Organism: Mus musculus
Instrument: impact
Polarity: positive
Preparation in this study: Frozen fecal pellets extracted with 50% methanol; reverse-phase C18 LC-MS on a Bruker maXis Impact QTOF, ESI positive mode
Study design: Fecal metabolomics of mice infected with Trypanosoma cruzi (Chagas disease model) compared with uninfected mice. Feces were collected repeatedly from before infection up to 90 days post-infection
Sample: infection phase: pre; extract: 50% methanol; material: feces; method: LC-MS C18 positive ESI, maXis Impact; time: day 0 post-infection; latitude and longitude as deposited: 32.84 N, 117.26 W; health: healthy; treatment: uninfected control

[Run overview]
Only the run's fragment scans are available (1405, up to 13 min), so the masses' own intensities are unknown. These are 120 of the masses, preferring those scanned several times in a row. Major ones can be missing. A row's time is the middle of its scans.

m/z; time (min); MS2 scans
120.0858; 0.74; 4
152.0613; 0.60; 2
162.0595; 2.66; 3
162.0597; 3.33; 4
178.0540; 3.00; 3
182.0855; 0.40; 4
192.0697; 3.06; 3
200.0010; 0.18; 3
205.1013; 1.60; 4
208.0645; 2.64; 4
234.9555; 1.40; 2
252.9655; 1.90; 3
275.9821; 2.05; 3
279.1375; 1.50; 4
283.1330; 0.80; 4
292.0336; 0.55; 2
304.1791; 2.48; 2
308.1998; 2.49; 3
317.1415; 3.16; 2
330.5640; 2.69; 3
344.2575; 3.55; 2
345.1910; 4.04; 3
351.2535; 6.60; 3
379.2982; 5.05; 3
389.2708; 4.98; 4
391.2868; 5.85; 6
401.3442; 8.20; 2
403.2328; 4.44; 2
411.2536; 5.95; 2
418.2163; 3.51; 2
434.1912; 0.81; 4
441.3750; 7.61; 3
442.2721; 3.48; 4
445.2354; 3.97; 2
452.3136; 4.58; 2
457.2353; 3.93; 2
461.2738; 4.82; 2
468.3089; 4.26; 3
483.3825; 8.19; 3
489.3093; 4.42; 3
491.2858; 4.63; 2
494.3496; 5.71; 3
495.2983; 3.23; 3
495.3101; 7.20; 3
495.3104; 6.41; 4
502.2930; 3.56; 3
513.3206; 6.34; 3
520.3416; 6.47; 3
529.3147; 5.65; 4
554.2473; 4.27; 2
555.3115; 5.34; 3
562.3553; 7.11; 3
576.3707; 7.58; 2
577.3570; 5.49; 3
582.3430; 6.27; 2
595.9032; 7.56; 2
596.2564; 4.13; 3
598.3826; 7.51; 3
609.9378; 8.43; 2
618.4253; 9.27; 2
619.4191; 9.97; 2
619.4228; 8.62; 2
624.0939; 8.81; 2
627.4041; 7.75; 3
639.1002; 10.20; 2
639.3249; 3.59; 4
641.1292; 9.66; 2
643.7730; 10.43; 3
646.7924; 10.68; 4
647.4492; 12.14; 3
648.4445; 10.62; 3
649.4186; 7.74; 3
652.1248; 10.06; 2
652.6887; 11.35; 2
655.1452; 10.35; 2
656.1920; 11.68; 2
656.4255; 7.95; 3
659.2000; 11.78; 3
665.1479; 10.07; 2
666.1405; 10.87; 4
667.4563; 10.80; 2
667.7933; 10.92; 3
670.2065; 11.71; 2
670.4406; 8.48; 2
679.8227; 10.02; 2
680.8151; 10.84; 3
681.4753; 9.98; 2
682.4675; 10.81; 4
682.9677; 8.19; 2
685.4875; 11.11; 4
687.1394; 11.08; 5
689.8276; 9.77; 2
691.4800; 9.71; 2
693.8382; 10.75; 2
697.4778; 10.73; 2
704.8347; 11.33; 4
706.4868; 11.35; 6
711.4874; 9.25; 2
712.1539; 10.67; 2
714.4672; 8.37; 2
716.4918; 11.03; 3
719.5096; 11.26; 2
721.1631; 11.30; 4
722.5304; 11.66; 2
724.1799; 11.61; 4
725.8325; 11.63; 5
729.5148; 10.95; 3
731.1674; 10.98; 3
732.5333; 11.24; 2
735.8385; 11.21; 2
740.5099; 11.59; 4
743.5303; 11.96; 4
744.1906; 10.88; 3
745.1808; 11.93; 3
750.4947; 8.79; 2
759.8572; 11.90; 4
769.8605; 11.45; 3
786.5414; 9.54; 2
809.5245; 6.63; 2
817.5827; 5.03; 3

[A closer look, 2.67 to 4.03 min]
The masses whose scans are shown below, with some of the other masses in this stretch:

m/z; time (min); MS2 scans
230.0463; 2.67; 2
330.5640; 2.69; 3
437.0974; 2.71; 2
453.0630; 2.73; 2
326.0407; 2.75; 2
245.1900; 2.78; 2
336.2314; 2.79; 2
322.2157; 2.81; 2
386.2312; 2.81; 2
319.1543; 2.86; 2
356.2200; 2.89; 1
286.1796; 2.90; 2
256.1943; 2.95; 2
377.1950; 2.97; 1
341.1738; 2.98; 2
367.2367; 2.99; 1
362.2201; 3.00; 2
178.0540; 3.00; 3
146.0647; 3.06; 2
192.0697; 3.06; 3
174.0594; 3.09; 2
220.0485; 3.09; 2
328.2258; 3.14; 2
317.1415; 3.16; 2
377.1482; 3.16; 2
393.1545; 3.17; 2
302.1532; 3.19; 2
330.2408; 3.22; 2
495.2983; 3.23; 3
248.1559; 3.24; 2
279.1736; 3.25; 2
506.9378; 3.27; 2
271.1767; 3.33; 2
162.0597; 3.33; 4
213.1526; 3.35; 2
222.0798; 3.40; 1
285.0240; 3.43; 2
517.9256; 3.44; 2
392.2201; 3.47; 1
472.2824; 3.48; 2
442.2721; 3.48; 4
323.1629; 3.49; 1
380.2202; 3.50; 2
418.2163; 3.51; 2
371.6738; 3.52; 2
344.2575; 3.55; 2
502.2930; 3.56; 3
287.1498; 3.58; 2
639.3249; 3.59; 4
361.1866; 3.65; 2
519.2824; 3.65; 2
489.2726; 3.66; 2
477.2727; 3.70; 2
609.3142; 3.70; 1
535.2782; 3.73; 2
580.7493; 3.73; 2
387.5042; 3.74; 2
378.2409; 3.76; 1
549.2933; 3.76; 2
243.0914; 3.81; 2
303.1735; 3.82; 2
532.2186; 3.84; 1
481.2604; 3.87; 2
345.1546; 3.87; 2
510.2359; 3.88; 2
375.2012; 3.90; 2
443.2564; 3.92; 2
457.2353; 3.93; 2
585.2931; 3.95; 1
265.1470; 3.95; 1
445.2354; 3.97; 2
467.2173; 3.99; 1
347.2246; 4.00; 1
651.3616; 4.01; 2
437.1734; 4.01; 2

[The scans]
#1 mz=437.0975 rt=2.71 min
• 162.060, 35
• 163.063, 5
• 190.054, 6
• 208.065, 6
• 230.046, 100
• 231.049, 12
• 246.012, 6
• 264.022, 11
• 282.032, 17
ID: Best ion formula, uncertain: C20H18N2NaO8+.
Annotated peaks:
- 230.046 C12H8NO4+

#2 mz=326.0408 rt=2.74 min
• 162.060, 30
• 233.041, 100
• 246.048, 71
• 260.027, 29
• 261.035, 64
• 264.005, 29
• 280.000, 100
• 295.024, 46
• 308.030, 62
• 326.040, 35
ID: [M+H]+ of C11H11N5O3S2, probably Urothion, CSc1c(C(O)CO)sc2nc3nc(N)[nH]c(=O)c3nc12.

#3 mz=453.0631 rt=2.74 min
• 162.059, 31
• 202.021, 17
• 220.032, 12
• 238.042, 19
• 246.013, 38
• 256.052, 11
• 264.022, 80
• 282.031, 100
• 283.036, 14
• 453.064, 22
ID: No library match. Tentative formulas, best first: C18H17N2O10S+, score 0.12.

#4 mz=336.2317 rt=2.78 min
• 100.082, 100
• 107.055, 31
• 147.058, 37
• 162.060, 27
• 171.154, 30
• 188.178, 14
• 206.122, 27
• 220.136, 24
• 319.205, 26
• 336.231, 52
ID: Best ion formula, uncertain: C18H30N3O3+. This scan alone may not settle the call. Much of the strong signal is not assigned to this ion.

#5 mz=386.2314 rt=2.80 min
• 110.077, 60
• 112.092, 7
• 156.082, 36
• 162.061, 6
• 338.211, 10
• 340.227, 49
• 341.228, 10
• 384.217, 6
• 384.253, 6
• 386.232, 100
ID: Best ion formula, uncertain: C18H32N3O6+. This scan alone may not settle the call.
Annotated peaks:
- 156.082 C11H10N+
- 338.211 C17H28N3O4+ loss of CH4O2
- 340.227 C17H30N3O4+ loss of CH2O2
- 386.232 C18H32N3O6+ (precursor)

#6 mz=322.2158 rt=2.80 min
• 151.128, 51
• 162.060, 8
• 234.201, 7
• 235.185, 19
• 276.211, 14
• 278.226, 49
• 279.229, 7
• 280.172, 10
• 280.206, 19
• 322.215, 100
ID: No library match. No confident formula. Losses from the precursor: C2H2O to 280.206, CO2 to 278.226, CH2O2 to 276.211.

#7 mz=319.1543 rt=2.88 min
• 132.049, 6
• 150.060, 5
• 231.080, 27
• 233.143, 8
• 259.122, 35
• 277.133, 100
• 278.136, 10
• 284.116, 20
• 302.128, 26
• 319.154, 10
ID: Best ion formula, uncertain: C14H19N6O3+. This scan alone may not settle the call.
Annotated peaks:
- 259.122 C13H15N4O2+ loss of CH4N2O
- 277.133 C13H17N4O3+ loss of CH2N2
- 284.116 C14H14N5O2+ loss of H2O + NH3
- 302.128 C14H16N5O3+ loss of NH3
- 319.154 C14H19N6O3+ (precursor)

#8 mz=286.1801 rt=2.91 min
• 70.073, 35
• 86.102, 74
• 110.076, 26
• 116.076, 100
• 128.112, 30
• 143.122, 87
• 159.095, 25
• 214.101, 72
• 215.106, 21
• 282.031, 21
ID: Best ion formula, uncertain: C13H24N3O4+. This scan alone may not settle the call. Much of the strong signal is not assigned to this ion.

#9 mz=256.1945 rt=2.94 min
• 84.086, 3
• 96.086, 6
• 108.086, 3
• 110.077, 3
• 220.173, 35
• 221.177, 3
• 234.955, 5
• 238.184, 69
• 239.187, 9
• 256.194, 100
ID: Best ion formula, uncertain: C14H26NO3+. This scan alone may not settle the call.

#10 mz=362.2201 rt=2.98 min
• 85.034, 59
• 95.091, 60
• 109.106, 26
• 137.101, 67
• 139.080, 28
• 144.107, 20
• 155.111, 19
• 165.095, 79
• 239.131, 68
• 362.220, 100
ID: Best ion formula, uncertain: C17H32NO7+. Much of the strong signal is not assigned to this ion.

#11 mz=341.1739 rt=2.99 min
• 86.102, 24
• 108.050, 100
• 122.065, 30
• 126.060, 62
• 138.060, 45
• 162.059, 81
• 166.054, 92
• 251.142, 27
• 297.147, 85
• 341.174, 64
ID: Reads as metal adduct ion.

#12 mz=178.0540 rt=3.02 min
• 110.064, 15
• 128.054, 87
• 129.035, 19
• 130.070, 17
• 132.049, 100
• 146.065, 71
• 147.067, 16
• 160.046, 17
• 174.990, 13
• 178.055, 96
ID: Best ion formula, uncertain: C6H12NO3S+. This scan alone may not settle the call.

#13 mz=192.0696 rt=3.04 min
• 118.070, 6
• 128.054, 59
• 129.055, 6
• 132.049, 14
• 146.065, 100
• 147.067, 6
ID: [M+H]+ of C7H13NO3S; best candidate, uncertain: N-acetyl-dl-methionine, CSCCC(NC(C)=O)C(=O)O. Class: Carboxylic acids and derivatives.
Candidates for C7H13NO3S [M+H]+, with the chance of each:
- N-acetyl-dl-methionine, CSCCC(NC(C)=O)C(=O)O (0.52)
- CC(=O)CNC(CCS)C(=O)O (0.05)
- something else (0.43)
Annotated peaks:
- 118.070 C5H12NS+ loss of C2H2O3
- 128.054 C6H10NS+ loss of CH2O2 + H2O
- 132.049 C5H10NOS+ loss of C2H4O2
- 146.065 C6H12NOS+ loss of CH2O2

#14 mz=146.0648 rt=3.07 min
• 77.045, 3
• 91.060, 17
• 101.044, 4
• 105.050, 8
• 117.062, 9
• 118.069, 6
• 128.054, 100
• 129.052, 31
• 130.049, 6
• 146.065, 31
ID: Likely formula C6H11NOS ([M+H]+, ion C6H12NOS+). This scan alone may not settle the call.
Annotated peaks:
- 91.060 C4H11S+ loss of C2HNO
- 118.069 C5H12NS+ loss of CO
- 128.054 C6H10NS+ loss of H2O
- 146.065 C6H12NOS+ (precursor)

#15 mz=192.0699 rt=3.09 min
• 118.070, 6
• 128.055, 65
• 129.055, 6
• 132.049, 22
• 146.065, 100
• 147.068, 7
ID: [M+H]+ of C7H13NO3S; best candidate, uncertain: N-acetyl-dl-methionine, CSCCC(NC(C)=O)C(=O)O. Class: Carboxylic acids and derivatives.
Candidates for C7H13NO3S [M+H]+, with the chance of each:
- N-acetyl-dl-methionine, CSCCC(NC(C)=O)C(=O)O (0.52)
- CC(=O)CNC(CCS)C(=O)O (0.05)
- something else (0.43)
Annotated peaks:
- 118.070 C5H12NS+ loss of C2H2O3
- 128.055 C6H10NS+ loss of CH2O2 + H2O
- 132.049 C5H10NOS+ loss of C2H4O2
- 146.065 C6H12NOS+ loss of CH2O2

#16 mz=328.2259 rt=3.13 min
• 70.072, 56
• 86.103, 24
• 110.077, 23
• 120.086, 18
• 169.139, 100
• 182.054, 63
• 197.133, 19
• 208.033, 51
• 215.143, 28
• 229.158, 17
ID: Best ion formula, uncertain: C16H30N3O4+. This scan alone may not settle the call. Much of the strong signal is not assigned to this ion.

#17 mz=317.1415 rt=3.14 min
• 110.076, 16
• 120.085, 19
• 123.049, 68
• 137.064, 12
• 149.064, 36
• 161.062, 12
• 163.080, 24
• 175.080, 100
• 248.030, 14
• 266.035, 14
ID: Best ion formula, uncertain: C18H21O5+. This scan alone may not settle the call. Much of the strong signal is not assigned to this ion.

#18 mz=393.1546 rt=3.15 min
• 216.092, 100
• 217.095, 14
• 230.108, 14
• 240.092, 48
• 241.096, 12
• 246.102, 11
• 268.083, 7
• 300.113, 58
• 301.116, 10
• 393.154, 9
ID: [M+H]+ of C16H20N6O6; best candidate, uncertain: COC(=O)NC(C(=O)OC)C(O)Cc1c(C)nc2n(C)c3nc[nH]c3c(=O)n12. Class: Carboxylic acids and derivatives.
Candidates for C16H20N6O6 [M+H]+, with the chance of each:
- COC(=O)NC(C(=O)OC)C(O)Cc1c(C)nc2n(C)c3nc[nH]c3c(=O)n12 (0.64)
- COC(=O)NC(CC(O)c1c(C)nc2n(C)c3nc[nH]c3c(=O)n12)C(=O)OC (in silico) (0.03)
- something else (0.33)
Annotated peaks:
- 300.113 C14H14N5O3+ loss of C2H7NO3
- 393.154 C16H21N6O6+ (precursor)

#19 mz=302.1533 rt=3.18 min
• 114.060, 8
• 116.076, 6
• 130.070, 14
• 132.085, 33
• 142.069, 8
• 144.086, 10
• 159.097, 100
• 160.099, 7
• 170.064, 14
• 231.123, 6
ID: Best ion formula, uncertain: C16H20N3O3+. This scan alone may not settle the call. Much of the strong signal is not assigned to this ion.

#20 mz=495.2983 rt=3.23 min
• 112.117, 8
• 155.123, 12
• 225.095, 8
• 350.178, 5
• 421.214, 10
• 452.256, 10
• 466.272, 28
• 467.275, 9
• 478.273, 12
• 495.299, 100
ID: Likely formula C28H38N4O4 ([M+H]+, ion C28H39N4O4+). Class: Macrolactams.
Candidates for C28H38N4O4 [M+H]+, with the chance of each:
- O=C1CC2NCCCNCCCCN(CCCN1)C(=O)CCc1ccc(O)c(c1)Oc1ccc2cc1 (in silico) (0.17)
- something else (0.83)
Annotated peaks:
- 350.178 C22H24NO3+
- 421.214 C25H29N2O4+ loss of C3H10N2
- 452.256 C26H34N3O4+ loss of C2H5N
- 466.272 C27H36N3O4+ loss of CH3N
- 478.273 C28H36N3O4+ loss of NH3
- 495.299 C28H39N4O4+ (precursor)

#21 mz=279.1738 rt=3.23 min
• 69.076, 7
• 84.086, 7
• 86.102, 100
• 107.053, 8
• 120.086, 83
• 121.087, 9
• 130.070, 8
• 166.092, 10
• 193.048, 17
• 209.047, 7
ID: Best ion formula, uncertain: C15H23N2O3+. This scan alone may not settle the call. Much of the strong signal is not assigned to this ion.

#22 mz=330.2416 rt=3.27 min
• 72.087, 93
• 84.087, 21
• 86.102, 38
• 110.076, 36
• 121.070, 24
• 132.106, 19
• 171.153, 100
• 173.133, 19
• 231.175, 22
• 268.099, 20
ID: Best ion formula, uncertain: C16H32N3O4+. Much of the strong signal is not assigned to this ion.

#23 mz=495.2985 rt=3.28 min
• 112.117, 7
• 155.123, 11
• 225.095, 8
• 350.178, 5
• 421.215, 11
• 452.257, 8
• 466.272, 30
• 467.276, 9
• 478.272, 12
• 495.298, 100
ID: Likely formula C28H38N4O4 ([M+H]+, ion C28H39N4O4+). Class: Macrolactams.
Candidates for C28H38N4O4 [M+H]+, with the chance of each:
- O=C1CC2NCCCNCCCCN(CCCN1)C(=O)CCc1ccc(O)c(c1)Oc1ccc2cc1 (in silico) (0.17)
- something else (0.83)
Annotated peaks:
- 350.178 C22H24NO3+
- 421.215 C25H29N2O4+ loss of C3H10N2
- 452.257 C26H34N3O4+ loss of C2H5N
- 466.272 C27H36N3O4+ loss of CH3N
- 478.272 C28H36N3O4+ loss of NH3
- 495.298 C28H39N4O4+ (precursor)

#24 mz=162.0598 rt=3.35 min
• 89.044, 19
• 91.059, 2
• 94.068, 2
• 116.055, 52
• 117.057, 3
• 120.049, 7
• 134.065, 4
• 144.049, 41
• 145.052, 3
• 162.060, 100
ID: Likely formula C6H11NO2S ([M+H]+, ion C6H12NO2S+).
Annotated peaks:
- 116.055 C5H10NS+ loss of CH2O2
- 120.049 C4H10NOS+ loss of C2H2O
- 134.065 C5H12NOS+ loss of CO
- 144.049 C6H10NOS+ loss of H2O
- 162.060 C6H12NO2S+ (precursor)

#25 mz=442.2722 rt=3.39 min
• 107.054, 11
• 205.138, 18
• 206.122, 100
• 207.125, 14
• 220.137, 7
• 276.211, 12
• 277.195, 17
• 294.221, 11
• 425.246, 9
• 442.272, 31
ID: Best ion formula, uncertain: C25H36N3O4+. This scan alone may not settle the call. Much of the strong signal is not assigned to this ion.

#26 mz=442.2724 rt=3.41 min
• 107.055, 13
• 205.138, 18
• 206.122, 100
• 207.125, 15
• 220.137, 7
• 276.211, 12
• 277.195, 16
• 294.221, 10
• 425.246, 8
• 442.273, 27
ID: Best ion formula, uncertain: C25H36N3O4+. This scan alone may not settle the call. Much of the strong signal is not assigned to this ion.

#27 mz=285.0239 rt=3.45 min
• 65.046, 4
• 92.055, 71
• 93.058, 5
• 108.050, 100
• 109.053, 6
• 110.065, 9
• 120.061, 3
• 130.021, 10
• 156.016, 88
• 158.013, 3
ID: [M+H]+ of C10H9ClN4O2S, probably Sulfachloropyridazine, Nc1ccc(S(=O)(=O)Nc2ccc(Cl)nn2)cc1. Much of the strong signal is not assigned to this ion.

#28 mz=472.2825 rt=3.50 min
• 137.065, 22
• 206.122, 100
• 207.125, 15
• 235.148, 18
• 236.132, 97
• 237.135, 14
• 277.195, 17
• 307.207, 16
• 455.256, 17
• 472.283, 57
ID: Best ion formula, uncertain: C26H38N3O5+.
Candidates for C26H37N3O5 [M+H]+, with the chance of each:
- COc1cc(CCC(=O)NCCCN(CCCCN)C(=O)CCc2ccc(O)cc2)ccc1O (in silico) (0.07)
- COc1cc(CCC(=O)NCCCCNCCCNC(=O)CCc2ccc(O)cc2)ccc1O (in silico) (0.03)
- something else (0.90)
Annotated peaks:
- 235.148 C18H19+
- 307.207 C22H27O+
- 455.256 C26H35N2O5+ loss of NH3
- 472.283 C26H38N3O5+ (precursor)

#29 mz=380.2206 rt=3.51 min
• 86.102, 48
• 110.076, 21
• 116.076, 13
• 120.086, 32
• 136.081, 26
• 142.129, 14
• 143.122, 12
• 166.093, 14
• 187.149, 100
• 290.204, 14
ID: Ion formula C19H30N3O5+; adduct and structure open. This scan alone may not settle the call. Much of the strong signal is not assigned to this ion.

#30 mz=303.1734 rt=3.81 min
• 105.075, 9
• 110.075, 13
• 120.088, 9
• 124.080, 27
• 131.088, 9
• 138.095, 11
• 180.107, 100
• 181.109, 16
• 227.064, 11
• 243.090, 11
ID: Best ion formula, uncertain: C17H23N2O3+. This scan alone may not settle the call. Much of the strong signal is not assigned to this ion.

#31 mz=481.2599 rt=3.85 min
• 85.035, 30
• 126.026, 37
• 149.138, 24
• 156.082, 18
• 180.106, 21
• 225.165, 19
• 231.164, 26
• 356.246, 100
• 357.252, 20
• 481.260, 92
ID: Likely formula C21H40N2O8S ([M+H]+, ion C21H41N2O8S+). Class: Fatty Acyls. This scan alone may not settle the call.
Candidates for C21H40N2O8S [M+H]+, with the chance of each:
- C[N+](C)(C)CC(CC(=O)[O-])OC(=O)CCCCCCCCCCC(=O)NCCS(=O)(=O)O (in silico) (0.18)
- something else (0.82)
Annotated peaks:
- 156.082 C11H10N+
- 180.106 C7H18NO2S+
- 225.165 C17H21+
- 356.246 C19H34NO5+
- 481.260 C21H41N2O8S+ (precursor)

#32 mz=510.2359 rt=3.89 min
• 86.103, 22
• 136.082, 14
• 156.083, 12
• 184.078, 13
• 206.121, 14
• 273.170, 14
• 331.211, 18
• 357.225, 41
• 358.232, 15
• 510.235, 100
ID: Best ion formula, uncertain: C26H37KN3O5+. This ion alone may not settle the call.
Annotated peaks:
- 156.083 C11H10N+
- 184.078 C12H10NO+
- 273.170 C14H25O5+
- 510.235 C26H37KN3O5+ (precursor)

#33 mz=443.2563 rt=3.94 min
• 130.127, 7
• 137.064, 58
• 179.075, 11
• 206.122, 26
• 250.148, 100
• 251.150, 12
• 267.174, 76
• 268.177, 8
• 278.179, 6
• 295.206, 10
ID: Likely formula C25H34N2O5 ([M+H]+, ion C25H35N2O5+).

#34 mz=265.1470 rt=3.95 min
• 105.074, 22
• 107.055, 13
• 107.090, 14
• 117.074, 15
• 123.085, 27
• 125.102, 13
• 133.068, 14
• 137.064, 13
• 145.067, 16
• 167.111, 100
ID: Best ion formula, uncertain: C15H21O4+. This scan alone may not settle the call. Much of the strong signal is not assigned to this ion.

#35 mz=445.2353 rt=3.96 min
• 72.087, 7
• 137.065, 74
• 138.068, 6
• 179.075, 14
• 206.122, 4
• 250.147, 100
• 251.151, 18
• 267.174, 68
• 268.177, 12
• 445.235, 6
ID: [M+H]+ of C24H32N2O6; best candidate, uncertain: JBIR-94, COc1cc(CCC(=O)NCCCCNC(=O)CCc2ccc(O)c(OC)c2)ccc1O. Class: Phenols.
Candidates for C24H32N2O6 [M+H]+, with the chance of each:
- JBIR-94, COc1cc(CCC(=O)NCCCCNC(=O)CCc2ccc(O)c(OC)c2)ccc1O (0.67)
- something else (0.33)

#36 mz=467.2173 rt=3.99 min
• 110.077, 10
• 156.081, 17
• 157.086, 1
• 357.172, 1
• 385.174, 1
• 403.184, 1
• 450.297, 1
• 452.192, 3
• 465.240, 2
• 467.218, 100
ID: Appears at about the same time as scan 35, and the two masses fit one molecule, C24H32N2O6, as [M+H]+ there and [M+Na]+ here. That would make the ion C24H32N2NaO6+.
Annotated peaks:
- 156.081 C11H10N+
- 403.184 C19H28N2NaO6+ loss of C5H4
- 467.218 C24H32N2NaO6+ (precursor)

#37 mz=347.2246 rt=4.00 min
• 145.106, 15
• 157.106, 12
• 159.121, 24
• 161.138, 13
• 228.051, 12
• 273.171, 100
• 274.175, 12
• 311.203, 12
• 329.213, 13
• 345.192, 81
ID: Best ion formula, uncertain: C21H31O4+. This ion alone may not settle the call. Much of the strong signal is not assigned to this ion.

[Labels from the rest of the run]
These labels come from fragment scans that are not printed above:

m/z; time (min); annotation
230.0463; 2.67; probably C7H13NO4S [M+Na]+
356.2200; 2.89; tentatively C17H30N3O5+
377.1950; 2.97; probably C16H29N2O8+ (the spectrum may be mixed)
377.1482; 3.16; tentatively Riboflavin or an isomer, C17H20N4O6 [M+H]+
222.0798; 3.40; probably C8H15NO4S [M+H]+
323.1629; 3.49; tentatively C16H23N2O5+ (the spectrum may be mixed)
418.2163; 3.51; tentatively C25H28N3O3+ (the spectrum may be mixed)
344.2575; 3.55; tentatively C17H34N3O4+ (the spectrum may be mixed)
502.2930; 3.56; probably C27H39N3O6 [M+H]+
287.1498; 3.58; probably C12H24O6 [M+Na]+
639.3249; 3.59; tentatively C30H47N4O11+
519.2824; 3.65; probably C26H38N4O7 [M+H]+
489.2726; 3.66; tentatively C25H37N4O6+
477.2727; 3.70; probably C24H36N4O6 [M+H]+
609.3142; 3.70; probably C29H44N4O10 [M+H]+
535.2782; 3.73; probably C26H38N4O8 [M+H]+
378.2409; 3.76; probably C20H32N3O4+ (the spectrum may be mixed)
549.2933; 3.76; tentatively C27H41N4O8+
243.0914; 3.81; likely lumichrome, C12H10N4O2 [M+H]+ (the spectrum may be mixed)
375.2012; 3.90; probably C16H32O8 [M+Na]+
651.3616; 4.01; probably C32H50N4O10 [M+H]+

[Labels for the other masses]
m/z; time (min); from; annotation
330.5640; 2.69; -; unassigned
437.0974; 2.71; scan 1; tentatively C20H18N2NaO8+
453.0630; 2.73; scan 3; unassigned
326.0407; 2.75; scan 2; likely Urothion, C11H11N5O3S2 [M+H]+
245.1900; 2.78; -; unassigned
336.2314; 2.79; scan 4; tentatively C18H30N3O3+ (the spectrum may be mixed)
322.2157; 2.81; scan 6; unassigned
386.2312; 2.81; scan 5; tentatively C18H32N3O6+
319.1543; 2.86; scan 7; tentatively C14H19N6O3+
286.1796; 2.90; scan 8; tentatively C13H24N3O4+ (the spectrum may be mixed)
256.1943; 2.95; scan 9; tentatively C14H26NO3+
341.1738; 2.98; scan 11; probably a metal adduct ion
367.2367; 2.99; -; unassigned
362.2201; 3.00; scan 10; tentatively C17H32NO7+ (the spectrum may be mixed)
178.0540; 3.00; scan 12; tentatively C6H12NO3S+
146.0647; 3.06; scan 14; probably C6H11NOS [M+H]+
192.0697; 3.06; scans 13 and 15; tentatively N-acetyl-dl-methionine, C7H13NO3S [M+H]+
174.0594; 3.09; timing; probably [M+H-H2O]+ of the molecule that gives 192.0697 (tentatively N-acetyl-dl-methionine)
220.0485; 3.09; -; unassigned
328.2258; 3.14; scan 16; tentatively C16H30N3O4+ (the spectrum may be mixed)
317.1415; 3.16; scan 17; tentatively C18H21O5+ (the spectrum may be mixed)
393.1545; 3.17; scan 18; tentatively COC(=O)NC(C(=O)OC)C(O)Cc1c(C)nc2n(C)c3nc[nH]c3c(=O)n12, C16H20N6O6 [M+H]+
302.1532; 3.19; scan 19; tentatively C16H20N3O3+ (the spectrum may be mixed)
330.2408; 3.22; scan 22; tentatively C16H32N3O4+ (the spectrum may be mixed)
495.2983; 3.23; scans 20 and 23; probably C28H38N4O4 [M+H]+
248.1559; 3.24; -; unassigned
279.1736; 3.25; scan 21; tentatively C15H23N2O3+ (the spectrum may be mixed)
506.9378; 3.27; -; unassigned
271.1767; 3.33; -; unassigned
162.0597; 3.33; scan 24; probably C6H11NO2S [M+H]+
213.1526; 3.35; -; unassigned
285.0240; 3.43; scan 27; likely Sulfachloropyridazine, C10H9ClN4O2S [M+H]+ (the spectrum may be mixed), often an added standard
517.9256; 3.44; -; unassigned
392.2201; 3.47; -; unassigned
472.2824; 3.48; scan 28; tentatively C26H38N3O5+
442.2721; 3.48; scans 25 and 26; tentatively C25H36N3O4+ (the spectrum may be mixed)
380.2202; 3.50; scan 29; probably C19H30N3O5+ (the spectrum may be mixed)
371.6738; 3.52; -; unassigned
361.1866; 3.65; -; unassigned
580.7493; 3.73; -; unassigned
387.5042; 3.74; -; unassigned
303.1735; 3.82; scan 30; tentatively C17H23N2O3+ (the spectrum may be mixed)
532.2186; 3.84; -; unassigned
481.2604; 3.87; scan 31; probably C21H40N2O8S [M+H]+
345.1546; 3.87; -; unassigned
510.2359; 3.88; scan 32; tentatively C26H37KN3O5+
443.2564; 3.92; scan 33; probably C25H34N2O5 [M+H]+
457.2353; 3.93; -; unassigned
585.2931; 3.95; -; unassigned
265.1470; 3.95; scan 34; tentatively C15H21O4+ (the spectrum may be mixed)
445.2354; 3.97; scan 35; tentatively JBIR-94, C24H32N2O6 [M+H]+
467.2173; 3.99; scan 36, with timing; probably [M+Na]+ of the molecule that gives 445.2354 (tentatively JBIR-94)
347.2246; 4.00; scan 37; tentatively C21H31O4+ (the spectrum may be mixed)
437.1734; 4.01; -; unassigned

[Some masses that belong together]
- At 3.06 min, 2 masses probably come from one molecule, tentatively N-acetyl-dl-methionine (C7H13NO3S): 192.0697 [M+H]+ and 174.0594 [M+H-H2O]+.
- At 3.97 min, 2 masses probably come from one molecule, tentatively JBIR-94 (C24H32N2O6): 445.2354 [M+H]+ and 467.2173 [M+Na]+.